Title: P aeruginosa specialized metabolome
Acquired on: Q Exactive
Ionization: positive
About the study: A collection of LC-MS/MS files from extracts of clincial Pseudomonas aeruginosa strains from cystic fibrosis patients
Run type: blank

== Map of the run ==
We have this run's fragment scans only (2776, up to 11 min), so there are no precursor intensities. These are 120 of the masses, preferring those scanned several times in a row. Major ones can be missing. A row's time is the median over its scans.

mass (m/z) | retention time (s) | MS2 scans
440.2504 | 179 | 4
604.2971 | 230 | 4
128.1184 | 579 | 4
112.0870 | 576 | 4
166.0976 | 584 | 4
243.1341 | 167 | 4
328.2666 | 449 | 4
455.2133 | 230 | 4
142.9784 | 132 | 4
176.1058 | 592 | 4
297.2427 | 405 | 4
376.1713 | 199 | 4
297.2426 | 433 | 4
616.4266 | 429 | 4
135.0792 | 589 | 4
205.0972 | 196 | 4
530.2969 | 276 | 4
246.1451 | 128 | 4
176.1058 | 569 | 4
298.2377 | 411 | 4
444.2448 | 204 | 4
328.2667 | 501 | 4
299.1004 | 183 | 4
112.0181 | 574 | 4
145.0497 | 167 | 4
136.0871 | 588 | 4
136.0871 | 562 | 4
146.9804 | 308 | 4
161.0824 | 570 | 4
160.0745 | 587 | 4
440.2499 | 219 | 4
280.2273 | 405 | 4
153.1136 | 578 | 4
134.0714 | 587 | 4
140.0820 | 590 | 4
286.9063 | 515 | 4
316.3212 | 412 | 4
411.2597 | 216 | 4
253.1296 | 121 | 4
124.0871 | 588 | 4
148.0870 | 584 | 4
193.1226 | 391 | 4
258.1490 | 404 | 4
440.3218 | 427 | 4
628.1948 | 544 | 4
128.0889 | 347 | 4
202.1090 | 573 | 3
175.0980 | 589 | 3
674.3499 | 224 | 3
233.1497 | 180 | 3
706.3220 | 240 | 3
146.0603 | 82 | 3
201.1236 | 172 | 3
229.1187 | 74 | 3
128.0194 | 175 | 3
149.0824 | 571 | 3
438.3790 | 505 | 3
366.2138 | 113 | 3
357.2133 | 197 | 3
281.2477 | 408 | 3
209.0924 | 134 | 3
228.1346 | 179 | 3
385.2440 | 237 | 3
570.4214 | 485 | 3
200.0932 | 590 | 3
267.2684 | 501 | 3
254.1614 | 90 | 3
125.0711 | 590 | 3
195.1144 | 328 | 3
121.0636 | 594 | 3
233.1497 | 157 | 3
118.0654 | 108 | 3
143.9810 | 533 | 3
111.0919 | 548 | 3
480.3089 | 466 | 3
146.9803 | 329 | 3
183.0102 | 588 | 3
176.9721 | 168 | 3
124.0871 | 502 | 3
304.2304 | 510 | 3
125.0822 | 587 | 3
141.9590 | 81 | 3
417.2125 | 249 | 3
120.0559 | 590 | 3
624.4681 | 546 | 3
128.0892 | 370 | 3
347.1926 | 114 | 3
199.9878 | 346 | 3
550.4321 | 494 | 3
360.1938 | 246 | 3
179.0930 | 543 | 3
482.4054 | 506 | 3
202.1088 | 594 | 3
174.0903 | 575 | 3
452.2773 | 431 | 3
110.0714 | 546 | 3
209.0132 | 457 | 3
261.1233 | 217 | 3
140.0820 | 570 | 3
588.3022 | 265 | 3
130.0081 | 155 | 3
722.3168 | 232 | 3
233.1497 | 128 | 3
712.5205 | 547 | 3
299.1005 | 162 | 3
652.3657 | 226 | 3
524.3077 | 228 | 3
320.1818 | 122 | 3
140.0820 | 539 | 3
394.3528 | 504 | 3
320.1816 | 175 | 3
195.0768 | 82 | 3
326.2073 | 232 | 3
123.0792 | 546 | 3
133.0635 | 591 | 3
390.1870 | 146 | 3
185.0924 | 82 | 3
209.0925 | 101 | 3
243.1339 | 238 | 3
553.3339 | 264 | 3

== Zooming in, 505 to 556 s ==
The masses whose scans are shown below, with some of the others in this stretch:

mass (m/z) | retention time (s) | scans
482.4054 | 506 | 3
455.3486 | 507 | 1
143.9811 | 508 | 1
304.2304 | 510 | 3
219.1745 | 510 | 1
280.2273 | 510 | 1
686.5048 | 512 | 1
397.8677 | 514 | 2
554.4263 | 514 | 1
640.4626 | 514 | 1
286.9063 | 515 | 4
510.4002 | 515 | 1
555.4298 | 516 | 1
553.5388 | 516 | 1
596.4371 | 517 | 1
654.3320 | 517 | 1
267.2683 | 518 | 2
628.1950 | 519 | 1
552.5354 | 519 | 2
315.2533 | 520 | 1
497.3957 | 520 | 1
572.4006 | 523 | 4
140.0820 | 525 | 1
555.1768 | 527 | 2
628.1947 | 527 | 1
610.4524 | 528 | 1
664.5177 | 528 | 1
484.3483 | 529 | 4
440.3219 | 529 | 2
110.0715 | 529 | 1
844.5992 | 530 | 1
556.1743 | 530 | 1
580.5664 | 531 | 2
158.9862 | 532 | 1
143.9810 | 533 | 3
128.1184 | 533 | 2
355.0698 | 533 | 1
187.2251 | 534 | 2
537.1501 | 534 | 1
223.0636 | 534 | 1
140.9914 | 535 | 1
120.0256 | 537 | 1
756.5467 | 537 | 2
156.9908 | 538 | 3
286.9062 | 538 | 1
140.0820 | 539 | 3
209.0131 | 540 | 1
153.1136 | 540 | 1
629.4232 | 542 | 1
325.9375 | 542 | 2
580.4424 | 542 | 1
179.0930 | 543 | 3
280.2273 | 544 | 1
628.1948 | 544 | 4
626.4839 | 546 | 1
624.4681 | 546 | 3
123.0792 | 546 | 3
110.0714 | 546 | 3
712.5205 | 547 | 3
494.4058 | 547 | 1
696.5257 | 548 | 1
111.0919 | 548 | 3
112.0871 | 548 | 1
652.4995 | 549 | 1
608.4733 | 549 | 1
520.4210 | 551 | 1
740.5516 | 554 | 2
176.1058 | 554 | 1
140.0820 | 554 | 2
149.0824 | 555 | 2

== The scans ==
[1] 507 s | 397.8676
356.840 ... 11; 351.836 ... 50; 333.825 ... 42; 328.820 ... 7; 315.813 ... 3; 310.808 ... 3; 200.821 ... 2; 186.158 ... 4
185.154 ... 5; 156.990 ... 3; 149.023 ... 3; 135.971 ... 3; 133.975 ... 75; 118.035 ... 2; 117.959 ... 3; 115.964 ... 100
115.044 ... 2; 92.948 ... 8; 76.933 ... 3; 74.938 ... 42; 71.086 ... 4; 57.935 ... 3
Reads as inorganic or metal-containing ion. Estimated probability 0.80.

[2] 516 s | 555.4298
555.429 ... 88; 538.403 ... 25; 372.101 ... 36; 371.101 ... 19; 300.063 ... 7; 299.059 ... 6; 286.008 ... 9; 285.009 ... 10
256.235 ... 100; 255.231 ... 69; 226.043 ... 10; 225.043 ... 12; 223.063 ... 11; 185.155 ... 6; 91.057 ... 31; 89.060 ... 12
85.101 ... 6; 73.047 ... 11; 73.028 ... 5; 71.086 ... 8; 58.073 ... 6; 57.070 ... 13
Ion formula C28H60NO9+; adduct and structure open. What was isolated is the M+1 isotope of that ion.

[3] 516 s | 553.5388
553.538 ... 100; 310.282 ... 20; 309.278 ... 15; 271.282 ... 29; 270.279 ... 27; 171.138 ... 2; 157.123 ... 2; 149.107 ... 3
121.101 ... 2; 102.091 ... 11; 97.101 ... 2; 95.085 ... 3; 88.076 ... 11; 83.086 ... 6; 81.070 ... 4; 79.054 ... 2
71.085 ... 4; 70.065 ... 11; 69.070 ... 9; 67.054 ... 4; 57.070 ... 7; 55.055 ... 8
Ion formula probably C35H70NO3+. What was isolated is the M+1 isotope of that ion. Estimated probability 0.78.

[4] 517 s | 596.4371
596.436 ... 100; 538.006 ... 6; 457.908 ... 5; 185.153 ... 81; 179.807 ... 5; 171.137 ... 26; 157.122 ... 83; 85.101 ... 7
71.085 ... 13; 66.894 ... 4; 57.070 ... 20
Assigned product ions: 185.153 C11H21O2+, 171.137 C10H19O2+, 157.122 C9H17O2+, 57.070 C4H9+. Likely CCCCCCCCC(=O)OCCOCCOCCOCCOCCOCCOCCOC(=O)CCCCCC (C30H58O10, [M+NH4]+). Estimated probability 0.75. Likely class: Glycerolipids.
Ranked candidates for C30H58O10 [M+NH4]+:
- CCCCCCCCC(=O)OCCOCCOCCOCCOCCOCCOCCOC(=O)CCCCCC 0.75
- something else 0.25

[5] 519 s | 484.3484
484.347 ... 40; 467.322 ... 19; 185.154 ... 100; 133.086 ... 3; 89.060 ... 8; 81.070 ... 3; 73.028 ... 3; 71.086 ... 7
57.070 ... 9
Peaks explained: 467.322 C23H47O9+, 185.154 C11H21O2+. Likely CCCCCCCCC(=O)OCCOCCOCCOCCOCCOCCOCCO (C23H46O9, [M+NH4]+). Estimated probability 0.72. Likely class: Fatty Acyls.
Ranked candidates for C23H46O9 [M+NH4]+:
- CCCCCCCCC(=O)OCCOCCOCCOCCOCCOCCOCCO 0.72
- something else 0.28

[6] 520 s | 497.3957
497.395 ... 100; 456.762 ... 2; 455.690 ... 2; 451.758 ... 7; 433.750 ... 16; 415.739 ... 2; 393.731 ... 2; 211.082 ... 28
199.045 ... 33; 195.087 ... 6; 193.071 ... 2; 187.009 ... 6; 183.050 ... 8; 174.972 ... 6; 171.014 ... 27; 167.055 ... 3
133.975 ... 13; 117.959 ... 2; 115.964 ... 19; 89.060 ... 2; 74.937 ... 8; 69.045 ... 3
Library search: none. Formula: undetermined. Small ions: 89.060 C4H9O2+, 69.045 C3H5N2+.

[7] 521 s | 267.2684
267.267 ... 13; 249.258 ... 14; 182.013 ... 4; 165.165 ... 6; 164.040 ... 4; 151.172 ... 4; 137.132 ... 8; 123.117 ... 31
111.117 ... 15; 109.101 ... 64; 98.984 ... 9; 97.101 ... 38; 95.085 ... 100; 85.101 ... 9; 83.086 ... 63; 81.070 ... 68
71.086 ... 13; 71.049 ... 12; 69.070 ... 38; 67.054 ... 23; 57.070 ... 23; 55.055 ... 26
Assigned ions: 109.101 C8H13+, 97.101 C7H13+, 95.085 C7H11+, 83.086 C6H11+, 81.070 C6H9+, 69.070 C5H9+. A weak lead: FOH 18:2, C18H34O, [M+H]+. Estimated probability 0.53.

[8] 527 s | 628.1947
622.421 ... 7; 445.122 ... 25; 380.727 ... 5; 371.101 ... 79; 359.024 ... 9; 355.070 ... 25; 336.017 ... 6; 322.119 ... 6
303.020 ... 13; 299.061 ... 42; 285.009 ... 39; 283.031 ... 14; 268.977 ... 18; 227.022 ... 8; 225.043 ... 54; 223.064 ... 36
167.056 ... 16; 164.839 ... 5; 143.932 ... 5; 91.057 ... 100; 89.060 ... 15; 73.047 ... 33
Reads as siloxane background ion. Estimated probability 0.95.

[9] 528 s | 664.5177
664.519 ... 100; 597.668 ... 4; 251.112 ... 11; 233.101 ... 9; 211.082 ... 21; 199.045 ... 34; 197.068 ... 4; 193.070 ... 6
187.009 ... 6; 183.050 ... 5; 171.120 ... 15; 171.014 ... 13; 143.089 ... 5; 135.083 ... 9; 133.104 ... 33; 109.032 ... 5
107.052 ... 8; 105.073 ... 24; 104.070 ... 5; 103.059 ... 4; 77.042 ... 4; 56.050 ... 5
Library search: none. Formula: undetermined. Small ions: 104.070 C4H10NO2+, 56.050 C3H6N+.

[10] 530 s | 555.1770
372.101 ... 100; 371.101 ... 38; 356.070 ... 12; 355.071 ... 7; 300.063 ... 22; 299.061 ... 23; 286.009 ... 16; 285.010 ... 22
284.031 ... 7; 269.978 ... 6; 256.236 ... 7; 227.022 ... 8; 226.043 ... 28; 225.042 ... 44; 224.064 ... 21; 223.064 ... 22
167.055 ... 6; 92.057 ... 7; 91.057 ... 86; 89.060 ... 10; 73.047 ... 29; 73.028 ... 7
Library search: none. Formula: undetermined. Small ions: 89.060 C4H9O2+, 73.028 C3H5O2+.

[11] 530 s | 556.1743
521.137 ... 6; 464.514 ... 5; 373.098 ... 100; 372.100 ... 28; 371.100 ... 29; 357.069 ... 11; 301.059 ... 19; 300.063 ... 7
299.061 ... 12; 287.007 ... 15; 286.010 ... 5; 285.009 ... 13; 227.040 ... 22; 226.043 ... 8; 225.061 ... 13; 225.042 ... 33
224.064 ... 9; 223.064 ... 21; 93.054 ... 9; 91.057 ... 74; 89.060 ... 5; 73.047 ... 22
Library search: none. Formula: undetermined. Small ions: 93.054 C3H9O3+, 89.060 C4H9O2+.

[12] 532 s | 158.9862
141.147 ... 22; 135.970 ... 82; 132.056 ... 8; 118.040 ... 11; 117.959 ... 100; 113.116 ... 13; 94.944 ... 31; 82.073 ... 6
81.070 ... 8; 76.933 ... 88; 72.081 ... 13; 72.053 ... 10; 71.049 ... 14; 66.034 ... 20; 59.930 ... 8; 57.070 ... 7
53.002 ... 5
Reads as inorganic or metal-containing ion. Estimated probability 0.80.

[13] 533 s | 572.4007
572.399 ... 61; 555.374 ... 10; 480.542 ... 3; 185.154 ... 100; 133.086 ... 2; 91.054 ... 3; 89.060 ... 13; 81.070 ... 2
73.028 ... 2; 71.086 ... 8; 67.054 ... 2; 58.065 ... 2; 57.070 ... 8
Fragments: 555.374 C27H55O11+, 185.154 C11H21O2+, 89.060 C4H9O2+, 71.086 C5H11+. Likely CCCCCCCCC(=O)OCCOCCOCCOCCOCCOCCOCCOCCOCCO (C27H54O11, [M+NH4]+). Estimated probability 0.70. Likely class: Fatty Acyls.
Ranked candidates for C27H54O11 [M+NH4]+:
- CCCCCCCCC(=O)OCCOCCOCCOCCOCCOCCOCCOCCOCCO 0.70
- something else 0.30

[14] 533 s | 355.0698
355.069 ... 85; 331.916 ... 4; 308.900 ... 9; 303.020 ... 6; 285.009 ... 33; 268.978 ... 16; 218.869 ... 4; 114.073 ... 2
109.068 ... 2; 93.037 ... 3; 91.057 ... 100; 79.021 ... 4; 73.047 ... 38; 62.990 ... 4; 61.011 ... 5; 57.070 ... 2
Reads as siloxane background ion. Estimated probability 0.95.

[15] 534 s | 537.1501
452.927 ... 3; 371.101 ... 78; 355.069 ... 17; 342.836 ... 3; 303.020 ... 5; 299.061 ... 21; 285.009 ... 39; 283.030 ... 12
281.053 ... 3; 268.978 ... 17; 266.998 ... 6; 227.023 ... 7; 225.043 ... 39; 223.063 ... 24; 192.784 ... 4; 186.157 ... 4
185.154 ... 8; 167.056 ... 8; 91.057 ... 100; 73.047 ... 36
Reads as siloxane background ion. Estimated probability 0.95.

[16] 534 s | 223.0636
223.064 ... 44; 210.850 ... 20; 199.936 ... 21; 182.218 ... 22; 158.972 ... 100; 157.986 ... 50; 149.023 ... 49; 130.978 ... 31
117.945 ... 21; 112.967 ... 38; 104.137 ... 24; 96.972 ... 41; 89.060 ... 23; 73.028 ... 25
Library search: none. Formula: undetermined. Small ions: 89.060 C4H9O2+, 73.028 C3H5O2+. Commonly read as 89.060 (polyethylene glycol unit), though other structures fit.

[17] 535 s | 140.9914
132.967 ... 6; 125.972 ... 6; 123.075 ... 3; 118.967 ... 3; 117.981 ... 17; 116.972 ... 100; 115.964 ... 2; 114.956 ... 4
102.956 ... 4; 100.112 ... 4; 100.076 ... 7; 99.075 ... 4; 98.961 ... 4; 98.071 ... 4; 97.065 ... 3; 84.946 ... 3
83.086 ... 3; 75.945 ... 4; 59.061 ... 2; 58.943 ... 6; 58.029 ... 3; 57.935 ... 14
Reads as inorganic or metal-containing ion. Estimated probability 0.80.

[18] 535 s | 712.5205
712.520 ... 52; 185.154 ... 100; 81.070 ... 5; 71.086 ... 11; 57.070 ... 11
Assigned ions: 185.154 C11H21O2+, 81.070 C6H9+, 71.086 C5H11+, 57.070 C4H9+. Tentatively CCCCCCCCC(=O)OCCOCCOCCOCCOCCOCCOCCOCCOCCOC(=O)CCCCCCCC (C36H70O12, [M+NH4]+). Estimated probability 0.68. Likely class: Glycerolipids.
Ranked candidates for C36H70O12 [M+NH4]+:
- CCCCCCCCC(=O)OCCOCCOCCOCCOCCOCCOCCOCCOCCOC(=O)CCCCCCCC 0.68
- something else 0.32

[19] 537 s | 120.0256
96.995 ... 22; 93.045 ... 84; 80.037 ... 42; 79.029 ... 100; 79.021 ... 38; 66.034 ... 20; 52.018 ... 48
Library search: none. Formula: undetermined.

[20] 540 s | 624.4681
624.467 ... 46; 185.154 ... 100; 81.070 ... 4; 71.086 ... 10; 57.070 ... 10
Assigned ions: 185.154 C11H21O2+, 71.086 C5H11+. Tentatively CCCCCCCCC(=O)OCCOCCOCCOCCOCCOCCOCCOC(=O)CCCCCCCC (C32H62O10, [M+NH4]+). Estimated probability 0.51. Likely class: Fatty Acyls.
Ranked candidates for C32H62O10 [M+NH4]+:
- CCCCCCCCC(=O)OCCOCCOCCOCCOCCOCCOCCOC(=O)CCCCCCCC 0.51
- something else 0.49

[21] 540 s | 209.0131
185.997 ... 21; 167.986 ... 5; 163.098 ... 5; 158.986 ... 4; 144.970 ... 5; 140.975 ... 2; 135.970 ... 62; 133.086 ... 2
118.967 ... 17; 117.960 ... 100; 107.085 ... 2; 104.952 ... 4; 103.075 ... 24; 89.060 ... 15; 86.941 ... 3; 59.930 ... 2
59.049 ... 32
Reads as inorganic or metal-containing ion. Estimated probability 0.80.

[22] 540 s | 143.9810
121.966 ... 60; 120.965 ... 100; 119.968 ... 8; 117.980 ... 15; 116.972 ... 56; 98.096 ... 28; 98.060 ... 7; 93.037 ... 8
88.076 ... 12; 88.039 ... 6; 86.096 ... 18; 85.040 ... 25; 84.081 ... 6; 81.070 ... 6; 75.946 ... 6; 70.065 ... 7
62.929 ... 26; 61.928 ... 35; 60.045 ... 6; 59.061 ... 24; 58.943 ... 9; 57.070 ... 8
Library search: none. Formula: undetermined.

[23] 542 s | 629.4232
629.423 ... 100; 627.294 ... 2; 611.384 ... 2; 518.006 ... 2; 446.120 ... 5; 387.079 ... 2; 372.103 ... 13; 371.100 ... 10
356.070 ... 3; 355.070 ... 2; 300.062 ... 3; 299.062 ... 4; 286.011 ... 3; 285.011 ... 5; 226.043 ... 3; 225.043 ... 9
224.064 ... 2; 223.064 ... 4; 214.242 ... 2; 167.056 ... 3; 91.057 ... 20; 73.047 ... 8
Elutes with scan 20, and together they fit one molecule, C32H62O10, as [M+NH4]+ there and [M+Na]+ here. So this ion is probably C32H62NaO10+.

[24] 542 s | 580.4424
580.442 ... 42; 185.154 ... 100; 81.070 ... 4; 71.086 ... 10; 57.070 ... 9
Assigned ions: 185.154 C11H21O2+, 81.070 C6H9+, 71.086 C5H11+, 57.070 C4H9+. Likely CCCCCCCCC(=O)OCCOCCOCCOCCOCCOCCOC(=O)CCCCCCCC (C30H58O9, [M+NH4]+). Estimated probability 0.77. Likely class: Glycerolipids.
Ranked candidates for C30H58O9 [M+NH4]+:
- CCCCCCCCC(=O)OCCOCCOCCOCCOCCOCCOC(=O)CCCCCCCC 0.77
- something else 0.23

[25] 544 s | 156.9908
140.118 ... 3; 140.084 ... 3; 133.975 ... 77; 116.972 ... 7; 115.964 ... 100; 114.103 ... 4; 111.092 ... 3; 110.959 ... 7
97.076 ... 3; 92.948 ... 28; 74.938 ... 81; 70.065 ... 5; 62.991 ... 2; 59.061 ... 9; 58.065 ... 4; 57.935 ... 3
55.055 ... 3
Reads as inorganic or metal-containing ion. Estimated probability 0.80.

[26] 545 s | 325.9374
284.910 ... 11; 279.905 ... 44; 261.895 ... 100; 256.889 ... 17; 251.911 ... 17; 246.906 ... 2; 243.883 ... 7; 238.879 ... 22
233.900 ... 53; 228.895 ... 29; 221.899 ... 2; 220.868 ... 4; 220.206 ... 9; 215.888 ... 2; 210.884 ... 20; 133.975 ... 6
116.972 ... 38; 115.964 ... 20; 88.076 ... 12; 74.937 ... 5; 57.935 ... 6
Reads as inorganic or metal-containing ion. Estimated probability 0.80.

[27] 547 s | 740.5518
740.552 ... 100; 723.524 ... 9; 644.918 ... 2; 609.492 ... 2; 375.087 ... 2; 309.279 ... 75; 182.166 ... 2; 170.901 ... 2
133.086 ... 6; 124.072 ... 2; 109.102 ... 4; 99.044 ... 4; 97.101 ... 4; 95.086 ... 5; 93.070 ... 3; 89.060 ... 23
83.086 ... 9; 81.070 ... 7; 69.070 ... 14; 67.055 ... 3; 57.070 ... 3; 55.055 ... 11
Assigned ions: 309.279 C20H37O2+, 89.060 C4H9O2+, 69.070 C5H9+. C38H78NO12+; most likely C38H74O12 as [M+NH4]+. No structure assigned. Estimated probability 0.74.
Ranked candidates for C38H74O12 [M+NH4]+:
- CCCCCCCCC=CCCCCCCCC(=O)OCCOCCOCCOCCOCCOCCOCCOCCOCCOCCO (in silico) 0.20
- something else 0.80

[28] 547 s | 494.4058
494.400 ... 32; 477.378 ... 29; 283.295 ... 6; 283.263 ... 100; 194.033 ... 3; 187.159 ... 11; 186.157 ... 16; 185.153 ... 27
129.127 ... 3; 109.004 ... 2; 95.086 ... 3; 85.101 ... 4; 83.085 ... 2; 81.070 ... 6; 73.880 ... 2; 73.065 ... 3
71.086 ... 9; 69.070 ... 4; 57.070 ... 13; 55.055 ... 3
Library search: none. Formula candidates: C26H56NO7+ 0.73. Top candidate: [M+NH4]+ of C26H52O7. Assuming C26H56NO7+: assigned ions: 477.378 C26H53O7+, 185.153 C11H21O2+. Losses from the precursor: NH3 to 477.378.

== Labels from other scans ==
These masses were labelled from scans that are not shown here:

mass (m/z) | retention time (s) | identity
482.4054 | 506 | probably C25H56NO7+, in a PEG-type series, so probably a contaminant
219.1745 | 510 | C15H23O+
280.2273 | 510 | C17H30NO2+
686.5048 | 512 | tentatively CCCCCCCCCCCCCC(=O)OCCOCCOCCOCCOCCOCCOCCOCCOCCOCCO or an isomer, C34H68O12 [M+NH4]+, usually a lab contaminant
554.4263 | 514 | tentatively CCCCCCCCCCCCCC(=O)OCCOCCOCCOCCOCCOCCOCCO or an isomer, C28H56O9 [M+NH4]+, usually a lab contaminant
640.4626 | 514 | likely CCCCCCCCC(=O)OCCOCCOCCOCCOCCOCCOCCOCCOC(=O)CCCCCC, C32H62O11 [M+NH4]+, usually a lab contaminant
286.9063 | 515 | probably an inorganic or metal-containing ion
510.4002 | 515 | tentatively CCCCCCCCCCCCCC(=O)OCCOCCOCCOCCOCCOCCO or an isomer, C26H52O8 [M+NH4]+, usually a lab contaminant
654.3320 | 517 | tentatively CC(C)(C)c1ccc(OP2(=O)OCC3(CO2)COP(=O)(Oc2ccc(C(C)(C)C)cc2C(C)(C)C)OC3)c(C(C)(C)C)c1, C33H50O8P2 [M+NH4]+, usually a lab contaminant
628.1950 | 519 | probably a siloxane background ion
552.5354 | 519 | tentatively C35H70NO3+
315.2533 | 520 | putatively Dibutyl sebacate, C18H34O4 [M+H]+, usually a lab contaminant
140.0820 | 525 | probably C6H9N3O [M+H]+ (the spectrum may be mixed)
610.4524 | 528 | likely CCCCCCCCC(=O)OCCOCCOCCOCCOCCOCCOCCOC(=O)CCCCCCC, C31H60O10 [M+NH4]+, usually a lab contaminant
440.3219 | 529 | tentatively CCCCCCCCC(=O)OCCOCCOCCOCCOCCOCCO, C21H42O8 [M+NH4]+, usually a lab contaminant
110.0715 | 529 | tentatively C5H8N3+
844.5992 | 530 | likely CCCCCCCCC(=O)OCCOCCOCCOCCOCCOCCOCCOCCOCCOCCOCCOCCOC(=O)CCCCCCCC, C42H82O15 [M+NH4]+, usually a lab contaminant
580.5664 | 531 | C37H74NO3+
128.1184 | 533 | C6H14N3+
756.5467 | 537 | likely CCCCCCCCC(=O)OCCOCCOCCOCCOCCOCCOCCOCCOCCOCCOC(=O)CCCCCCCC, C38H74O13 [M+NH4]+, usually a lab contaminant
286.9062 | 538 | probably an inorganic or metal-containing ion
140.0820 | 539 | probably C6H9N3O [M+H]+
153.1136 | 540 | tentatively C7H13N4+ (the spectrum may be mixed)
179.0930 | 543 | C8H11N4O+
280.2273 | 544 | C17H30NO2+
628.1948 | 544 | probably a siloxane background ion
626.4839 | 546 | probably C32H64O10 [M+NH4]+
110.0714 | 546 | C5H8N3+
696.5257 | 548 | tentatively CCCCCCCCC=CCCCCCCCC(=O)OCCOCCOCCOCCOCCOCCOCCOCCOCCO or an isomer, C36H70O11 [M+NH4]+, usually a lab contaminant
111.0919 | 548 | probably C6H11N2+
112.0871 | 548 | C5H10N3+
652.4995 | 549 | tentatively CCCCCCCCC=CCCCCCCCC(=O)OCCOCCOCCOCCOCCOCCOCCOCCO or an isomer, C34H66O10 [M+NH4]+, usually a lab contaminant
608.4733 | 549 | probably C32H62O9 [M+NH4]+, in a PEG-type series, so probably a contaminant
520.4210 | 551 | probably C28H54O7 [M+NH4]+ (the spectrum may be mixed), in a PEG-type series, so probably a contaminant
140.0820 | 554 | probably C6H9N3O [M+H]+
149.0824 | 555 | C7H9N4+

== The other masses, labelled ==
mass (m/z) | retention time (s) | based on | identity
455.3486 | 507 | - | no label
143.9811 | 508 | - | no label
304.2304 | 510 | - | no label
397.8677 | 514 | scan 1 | probably an inorganic or metal-containing ion
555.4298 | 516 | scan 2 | perhaps an isotope peak of C28H60NO9+
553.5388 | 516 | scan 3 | perhaps an isotope peak of C35H70NO3+
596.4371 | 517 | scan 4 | likely CCCCCCCCC(=O)OCCOCCOCCOCCOCCOCCOCCOC(=O)CCCCCC, C30H58O10 [M+NH4]+, usually a lab contaminant
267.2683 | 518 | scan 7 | tentatively FOH 18:2, C18H34O [M+H]+
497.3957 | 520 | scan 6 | no label
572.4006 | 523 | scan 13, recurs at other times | likely CCCCCCCCC(=O)OCCOCCOCCOCCOCCOCCOCCOCCOCCO, C27H54O11 [M+NH4]+, usually a lab contaminant (perhaps background, or a peak's tail)
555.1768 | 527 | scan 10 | no label
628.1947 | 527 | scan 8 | probably a siloxane background ion
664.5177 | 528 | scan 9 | no label
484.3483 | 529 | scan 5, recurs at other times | likely CCCCCCCCC(=O)OCCOCCOCCOCCOCCOCCOCCO, C23H46O9 [M+NH4]+, usually a lab contaminant (perhaps background, or a peak's tail)
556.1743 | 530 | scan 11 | no label
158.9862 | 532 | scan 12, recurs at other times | probably an inorganic or metal-containing ion (perhaps background, or a peak's tail)
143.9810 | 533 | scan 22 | no label
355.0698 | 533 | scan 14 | probably a siloxane background ion
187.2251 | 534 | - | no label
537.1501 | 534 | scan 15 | probably a siloxane background ion
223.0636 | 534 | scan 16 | no label
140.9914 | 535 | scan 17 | probably an inorganic or metal-containing ion
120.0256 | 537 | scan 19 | no label
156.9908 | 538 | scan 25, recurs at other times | probably an inorganic or metal-containing ion (perhaps background, or a peak's tail)
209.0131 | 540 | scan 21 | probably an inorganic or metal-containing ion
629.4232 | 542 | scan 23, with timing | probably [M+Na]+ of the molecule that gives 624.4681 (C32H62O10), usually a lab contaminant
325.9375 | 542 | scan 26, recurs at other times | probably an inorganic or metal-containing ion (perhaps background, or a peak's tail)
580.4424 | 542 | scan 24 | likely CCCCCCCCC(=O)OCCOCCOCCOCCOCCOCCOC(=O)CCCCCCCC, C30H58O9 [M+NH4]+, usually a lab contaminant
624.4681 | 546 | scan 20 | tentatively CCCCCCCCC(=O)OCCOCCOCCOCCOCCOCCOCCOC(=O)CCCCCCCC, C32H62O10 [M+NH4]+, usually a lab contaminant
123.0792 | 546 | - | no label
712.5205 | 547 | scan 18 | tentatively CCCCCCCCC(=O)OCCOCCOCCOCCOCCOCCOCCOCCOCCOC(=O)CCCCCCCC, C36H70O12 [M+NH4]+, usually a lab contaminant
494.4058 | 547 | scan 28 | no label
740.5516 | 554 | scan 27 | probably C38H74O12 [M+NH4]+, in a PEG-type series, so probably a contaminant
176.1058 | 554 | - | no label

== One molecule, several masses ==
- At 546 s, 2 masses probably come from one molecule, tentatively CCCCCCCCC(=O)OCCOCCOCCOCCOCCOCCOCCOC(=O)CCCCCCCC (C32H62O10), usually a lab contaminant: 624.4681 [M+NH4]+ and 629.4232 [M+Na]+.